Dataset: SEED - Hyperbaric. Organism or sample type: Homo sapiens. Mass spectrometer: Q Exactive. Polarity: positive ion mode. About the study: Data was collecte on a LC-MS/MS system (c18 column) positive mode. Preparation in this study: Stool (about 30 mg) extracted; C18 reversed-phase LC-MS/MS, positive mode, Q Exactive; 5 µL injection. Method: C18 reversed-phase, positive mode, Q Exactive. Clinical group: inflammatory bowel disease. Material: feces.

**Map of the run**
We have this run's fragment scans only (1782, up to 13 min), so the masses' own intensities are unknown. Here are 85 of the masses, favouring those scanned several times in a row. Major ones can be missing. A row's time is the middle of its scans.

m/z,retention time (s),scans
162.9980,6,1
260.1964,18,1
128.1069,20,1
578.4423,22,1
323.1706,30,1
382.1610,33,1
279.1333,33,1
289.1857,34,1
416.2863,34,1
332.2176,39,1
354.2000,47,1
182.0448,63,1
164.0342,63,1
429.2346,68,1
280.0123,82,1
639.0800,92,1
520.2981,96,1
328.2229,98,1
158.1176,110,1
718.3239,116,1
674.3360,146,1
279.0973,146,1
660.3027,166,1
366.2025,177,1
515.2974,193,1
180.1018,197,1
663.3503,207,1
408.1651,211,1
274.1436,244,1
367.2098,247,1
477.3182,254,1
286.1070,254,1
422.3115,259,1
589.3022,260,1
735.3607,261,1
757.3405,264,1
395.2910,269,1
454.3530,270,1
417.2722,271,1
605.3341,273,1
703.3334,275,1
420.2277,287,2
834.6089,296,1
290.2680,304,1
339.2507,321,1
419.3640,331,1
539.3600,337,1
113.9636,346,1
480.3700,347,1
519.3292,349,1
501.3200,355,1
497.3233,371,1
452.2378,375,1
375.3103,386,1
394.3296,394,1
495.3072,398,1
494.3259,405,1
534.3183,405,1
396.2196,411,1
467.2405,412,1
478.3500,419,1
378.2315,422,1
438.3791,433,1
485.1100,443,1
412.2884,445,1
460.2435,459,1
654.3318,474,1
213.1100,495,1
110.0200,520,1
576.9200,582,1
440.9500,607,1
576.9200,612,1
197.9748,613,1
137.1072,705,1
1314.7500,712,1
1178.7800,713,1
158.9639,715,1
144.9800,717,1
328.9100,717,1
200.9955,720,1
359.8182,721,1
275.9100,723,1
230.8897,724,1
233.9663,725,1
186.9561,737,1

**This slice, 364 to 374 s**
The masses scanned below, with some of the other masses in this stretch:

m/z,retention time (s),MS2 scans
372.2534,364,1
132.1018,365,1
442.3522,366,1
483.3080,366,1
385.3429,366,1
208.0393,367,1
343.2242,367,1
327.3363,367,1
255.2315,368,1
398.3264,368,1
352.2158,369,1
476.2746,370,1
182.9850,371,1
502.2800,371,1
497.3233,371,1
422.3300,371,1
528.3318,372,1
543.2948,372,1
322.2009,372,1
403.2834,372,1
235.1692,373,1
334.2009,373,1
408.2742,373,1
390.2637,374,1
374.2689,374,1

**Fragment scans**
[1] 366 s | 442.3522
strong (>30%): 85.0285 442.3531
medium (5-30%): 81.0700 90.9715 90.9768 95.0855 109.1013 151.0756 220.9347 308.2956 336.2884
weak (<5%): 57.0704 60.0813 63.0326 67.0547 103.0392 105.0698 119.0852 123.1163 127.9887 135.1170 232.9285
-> Lipid: CAR 18:1;O (C25H47NO5, [M+H]+).
Peak assignments: 60.0813 = C3H10N+ | 81.0700 = C6H9+ | 85.0285 = C4H5O2+ | 95.0855 = C7H11+ | 103.0392 = C4H7O3+ | 105.0698 = C8H9+ | 109.1013 = C8H13+ | 119.0852 = C9H11+ | 123.1163 = C9H15+ | 135.1170 = C10H15+ | 151.0756 = C9H11O2+ | 308.2956 = C20H38NO+ | 336.2884 = C21H38NO2+ | 442.3531 = precursor

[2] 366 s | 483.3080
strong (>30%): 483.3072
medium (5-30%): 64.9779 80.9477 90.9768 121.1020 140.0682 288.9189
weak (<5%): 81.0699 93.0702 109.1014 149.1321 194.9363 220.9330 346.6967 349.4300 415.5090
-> Small ions: 149.1321 C11H17+, 121.1020 C9H13+, 109.1014 C8H13+, 93.0702 C7H9+, 81.0699 C6H9+. Formula: undetermined. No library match.

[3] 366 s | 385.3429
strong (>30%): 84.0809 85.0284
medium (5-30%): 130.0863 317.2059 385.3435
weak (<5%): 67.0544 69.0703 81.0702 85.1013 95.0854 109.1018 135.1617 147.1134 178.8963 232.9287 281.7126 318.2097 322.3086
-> Likely formula C22H44N2O3 ([M+H]+, ion C22H45N2O3+).
Peak assignments: 81.0702 = C6H9+ | 84.0809 = C5H10N+ | 85.0284 = C4H5O2+ | 95.0854 = C7H11+ | 130.0863 = C6H12NO2+ | 385.3435 = precursor
Ranked candidates for C22H44N2O3 [M+H]+: 2-amino-6-(hexadecanoylamino)hexanoic acid, CCCCCCCCCCCCCCCC(=O)NCCCCC(N)C(=O)O (18%) | Lys-C16:0, CCCCCCCCCCCCCCCC(=O)NC(CCCCN)C(=O)O (12%) | not listed (70%)

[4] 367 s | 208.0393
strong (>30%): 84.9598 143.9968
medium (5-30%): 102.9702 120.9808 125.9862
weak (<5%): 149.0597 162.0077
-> Reads as calcium adduct ion (CaC7H10N3O2+).

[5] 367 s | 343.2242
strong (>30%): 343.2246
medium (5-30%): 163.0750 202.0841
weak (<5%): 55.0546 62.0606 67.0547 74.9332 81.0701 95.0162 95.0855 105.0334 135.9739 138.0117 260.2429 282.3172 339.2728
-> Tentative composition C20H32NaO3+. Another ion of the same compound would help confirm this.

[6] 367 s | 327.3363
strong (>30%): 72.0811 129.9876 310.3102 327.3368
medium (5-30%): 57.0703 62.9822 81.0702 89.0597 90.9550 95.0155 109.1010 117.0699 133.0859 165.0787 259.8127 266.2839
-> Precursor loses NH3 to 310.3102. Small ions: 117.0699 C9H9+, 109.1010 C8H13+, 89.0597 C4H9O2+, 81.0702 C6H9+, 72.0811 C4H10N+, 57.0703 C4H9+. Formula: undetermined. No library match.

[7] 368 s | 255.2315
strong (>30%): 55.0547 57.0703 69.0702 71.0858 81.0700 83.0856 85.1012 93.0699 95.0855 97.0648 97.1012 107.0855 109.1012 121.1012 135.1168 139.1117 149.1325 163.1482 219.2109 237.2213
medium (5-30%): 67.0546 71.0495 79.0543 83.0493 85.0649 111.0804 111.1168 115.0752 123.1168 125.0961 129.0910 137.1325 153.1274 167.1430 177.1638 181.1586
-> Ion formula C16H31O2+; adduct and structure open.
Peak assignments: 55.0547 = C4H7+ | 57.0703 = C4H9+ | 67.0546 = C5H7+ | 69.0702 = C5H9+ | 71.0495 = C4H7O+ | 71.0858 = C5H11+ | 79.0543 = C6H7+ | 81.0700 = C6H9+ | 83.0493 = C5H7O+ | 83.0856 = C6H11+ | 85.0649 = C5H9O+ | 85.1012 = C6H13+ | 93.0699 = C7H9+ | 95.0855 = C7H11+ | 97.0648 = C6H9O+ | 97.1012 = C7H13+ | 107.0855 = C8H11+ | 109.1012 = C8H13+ | 111.0804 = C7H11O+ | 111.1168 = C8H15+ | 115.0752 = C6H11O2+ | 121.1012 = C9H13+ | 123.1168 = C9H15+ | 125.0961 = C8H13O+ | 129.0910 = C7H13O2+ | 135.1168 = C10H15+ | 137.1325 = C10H17+ | 139.1117 = C9H15O+ | 153.1274 = C10H17O+ | 167.1430 = C11H19O+ | 177.1638 = C13H21+ | 181.1586 = C12H21O+ | 219.2109 = C16H27+ | 237.2213 = C16H29O+

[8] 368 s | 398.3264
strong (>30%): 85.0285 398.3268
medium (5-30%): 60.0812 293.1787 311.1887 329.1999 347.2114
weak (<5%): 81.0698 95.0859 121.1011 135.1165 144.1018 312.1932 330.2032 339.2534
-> CAR 16:1, C23H43NO4, [M+H]+; acylcarnitine by its class-specific fragments. The chain is known only by its carbons and double bonds.
Peak assignments: 60.0812 = C3H10N+ | 85.0285 = C4H5O2+ | 339.2534 = C20H35O4+ | 398.3268 = precursor

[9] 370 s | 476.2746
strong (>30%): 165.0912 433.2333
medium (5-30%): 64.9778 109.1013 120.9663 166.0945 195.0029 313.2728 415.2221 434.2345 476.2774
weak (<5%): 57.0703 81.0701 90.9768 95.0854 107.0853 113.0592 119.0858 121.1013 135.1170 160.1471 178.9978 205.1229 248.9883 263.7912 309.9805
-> C21H44NO7P, [M+Na]+: LPE 16:0 or an isomer (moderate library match).
Peak assignments: 57.0703 = C4H9+ | 81.0701 = C6H9+ | 95.0854 = C7H11+ | 109.1013 = C8H13+ | 195.0029 = C3H9NaO6P+ | 313.2728 = C19H37O3+ | 415.2221 = C19H37NaO6P+ | 433.2333 = C19H39NaO7P+ | 476.2774 = precursor

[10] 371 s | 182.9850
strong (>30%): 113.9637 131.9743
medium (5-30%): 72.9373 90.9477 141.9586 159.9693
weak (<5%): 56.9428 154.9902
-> Reads as inorganic or metal-containing ion.

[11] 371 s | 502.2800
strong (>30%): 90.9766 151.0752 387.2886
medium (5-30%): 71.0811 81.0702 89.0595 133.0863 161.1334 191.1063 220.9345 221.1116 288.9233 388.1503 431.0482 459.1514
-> Small ions: 133.0863 C6H13O3+, 89.0595 C4H9O2+, 81.0702 C6H9+. Formula: undetermined. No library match.

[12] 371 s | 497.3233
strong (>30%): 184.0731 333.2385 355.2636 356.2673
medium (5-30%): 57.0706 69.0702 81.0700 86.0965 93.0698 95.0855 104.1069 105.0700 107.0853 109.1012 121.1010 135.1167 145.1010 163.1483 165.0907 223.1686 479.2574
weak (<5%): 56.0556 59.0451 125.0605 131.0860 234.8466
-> Small ions: 163.1483 C12H19+, 145.1010 C11H13+, 135.1167 C10H15+, 121.1010 C9H13+, 109.1012 C8H13+, 107.0853 C8H11+, 105.0700 C8H9+, 104.1069 C5H14NO+, 95.0855 C7H11+, 93.0698 C7H9+, 86.0965 C5H12N+, 81.0700 C6H9+, 69.0702 C5H9+, 57.0706 C4H9+. Formula: undetermined. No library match.

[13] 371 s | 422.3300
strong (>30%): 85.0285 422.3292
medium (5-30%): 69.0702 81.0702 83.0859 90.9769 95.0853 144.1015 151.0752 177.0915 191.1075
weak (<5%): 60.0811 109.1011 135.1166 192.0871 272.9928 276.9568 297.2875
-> Small ions: 95.0853 C7H11+, 85.0285 C4H5O2+, 83.0859 C6H11+, 81.0702 C6H9+, 69.0702 C5H9+. Candidate ion formulas, none certain: C22H48NO4S+, score 0.43. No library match.

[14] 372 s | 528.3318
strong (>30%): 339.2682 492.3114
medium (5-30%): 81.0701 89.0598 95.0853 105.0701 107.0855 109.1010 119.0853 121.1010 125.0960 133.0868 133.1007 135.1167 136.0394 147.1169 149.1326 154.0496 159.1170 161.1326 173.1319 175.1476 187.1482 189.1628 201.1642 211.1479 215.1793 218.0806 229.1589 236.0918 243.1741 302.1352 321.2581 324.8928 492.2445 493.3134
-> Likely formula C31H45NO6 ([M+H]+, ion C31H46NO6+). Class: Steroids and steroid derivatives.
Peak assignments: 81.0701 = C6H9+ | 95.0853 = C7H11+ | 105.0701 = C8H9+ | 107.0855 = C8H11+ | 109.1010 = C8H13+ | 119.0853 = C9H11+ | 121.1010 = C9H13+ | 125.0960 = C8H13O+ | 133.1007 = C10H13+ | 135.1167 = C10H15+ | 136.0394 = C7H6NO2+ | 147.1169 = C11H15+ | 149.1326 = C11H17+ | 154.0496 = C7H8NO3+ | 159.1170 = C12H15+ | 161.1326 = C12H17+ | 173.1319 = C13H17+ | 175.1476 = C13H19+ | 187.1482 = C14H19+ | 201.1642 = C15H21+ | 211.1479 = C16H19+ | 215.1793 = C16H23+ | 218.0806 = C12H12NO3+ | 229.1589 = C16H21O+ | 236.0918 = C12H14NO4+ | 243.1741 = C17H23O+ | 321.2581 = C24H33+ | 339.2682 = C24H35O+ | 492.3114 = C31H42NO4+
Ranked candidates for C31H45NO6 [M+H]+: CC(CCC(=O)Nc1ccc(O)c(C(=O)O)c1)C1CCC2C3CCC4CC(O)CCC4(C)C3CC(O)C12C (in silico) (15%) | CC(CCC(=O)Nc1ccc(O)c(C(=O)O)c1)C1CCC2C3C(O)CC4CC(O)CCC4(C)C3CCC12C (6%) | not listed (79%)

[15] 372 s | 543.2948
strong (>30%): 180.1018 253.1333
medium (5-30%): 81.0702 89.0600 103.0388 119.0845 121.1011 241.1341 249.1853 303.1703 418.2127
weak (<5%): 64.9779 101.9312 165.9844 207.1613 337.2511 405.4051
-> Small ions: 121.1011 C9H13+, 103.0388 C4H7O3+, 89.0600 C4H9O2+, 81.0702 C6H9+. Formula: undetermined. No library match.

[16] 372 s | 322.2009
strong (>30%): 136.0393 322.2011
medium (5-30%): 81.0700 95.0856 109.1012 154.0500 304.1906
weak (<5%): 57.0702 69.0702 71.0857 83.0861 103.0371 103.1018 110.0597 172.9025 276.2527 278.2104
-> Tentatively 2-hydroxy-5-(undecanoylamino)benzoic acid, CCCCCCCCCCC(=O)Nc1ccc(O)c(C(=O)O)c1 or a related isomer (C18H27NO4, [M+H]+).
Peak assignments: 69.0702 = C5H9+ | 71.0857 = C5H11+ | 81.0700 = C6H9+ | 83.0861 = C6H11+ | 95.0856 = C7H11+ | 109.1012 = C8H13+ | 110.0597 = C6H8NO+ | 136.0393 = C7H6NO2+ | 154.0500 = C7H8NO3+ | 304.1906 = C18H26NO3+ | 322.2011 = precursor

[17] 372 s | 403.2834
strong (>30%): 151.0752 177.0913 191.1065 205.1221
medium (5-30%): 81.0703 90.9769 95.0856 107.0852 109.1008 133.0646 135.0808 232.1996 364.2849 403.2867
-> Ion formula C25H39O4+; adduct and structure open.
Peak assignments: 81.0703 = C6H9+ | 95.0856 = C7H11+ | 107.0852 = C8H11+ | 109.1008 = C8H13+ | 133.0646 = C9H9O+ | 135.0808 = C9H11O+ | 151.0752 = C9H11O2+ | 177.0913 = C11H13O2+ | 191.1065 = C12H15O2+ | 205.1221 = C13H17O2+ | 403.2867 = precursor

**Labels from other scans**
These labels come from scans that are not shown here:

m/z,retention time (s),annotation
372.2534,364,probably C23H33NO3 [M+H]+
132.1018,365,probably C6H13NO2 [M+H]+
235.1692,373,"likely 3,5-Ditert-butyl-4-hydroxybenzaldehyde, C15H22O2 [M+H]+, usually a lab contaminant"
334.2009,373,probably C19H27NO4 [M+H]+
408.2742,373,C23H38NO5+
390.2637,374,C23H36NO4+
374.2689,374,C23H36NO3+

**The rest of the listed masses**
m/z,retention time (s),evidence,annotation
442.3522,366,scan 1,"CAR 18:1;O, C25H47NO5 [M+H]+"
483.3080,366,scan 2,unknown
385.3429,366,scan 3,probably C22H44N2O3 [M+H]+
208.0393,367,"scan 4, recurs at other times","probably a calcium adduct ion (perhaps background, or a peak's tail)"
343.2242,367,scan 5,tentatively C20H32NaO3+
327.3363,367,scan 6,unknown
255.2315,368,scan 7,C16H31O2+
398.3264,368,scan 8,"CAR 16:1, C23H43NO4 [M+H]+"
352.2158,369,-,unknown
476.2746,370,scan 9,"tentatively LPE 16:0 or an isomer, C21H44NO7P [M+Na]+"
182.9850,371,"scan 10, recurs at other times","probably an inorganic or metal-containing ion (perhaps background, or a peak's tail)"
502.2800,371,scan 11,unknown
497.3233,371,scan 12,unknown
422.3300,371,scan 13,unknown
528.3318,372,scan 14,probably C31H45NO6 [M+H]+
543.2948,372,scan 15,unknown
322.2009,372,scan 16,"tentatively 2-hydroxy-5-(undecanoylamino)benzoic acid or an isomer, C18H27NO4 [M+H]+"
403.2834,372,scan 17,C25H39O4+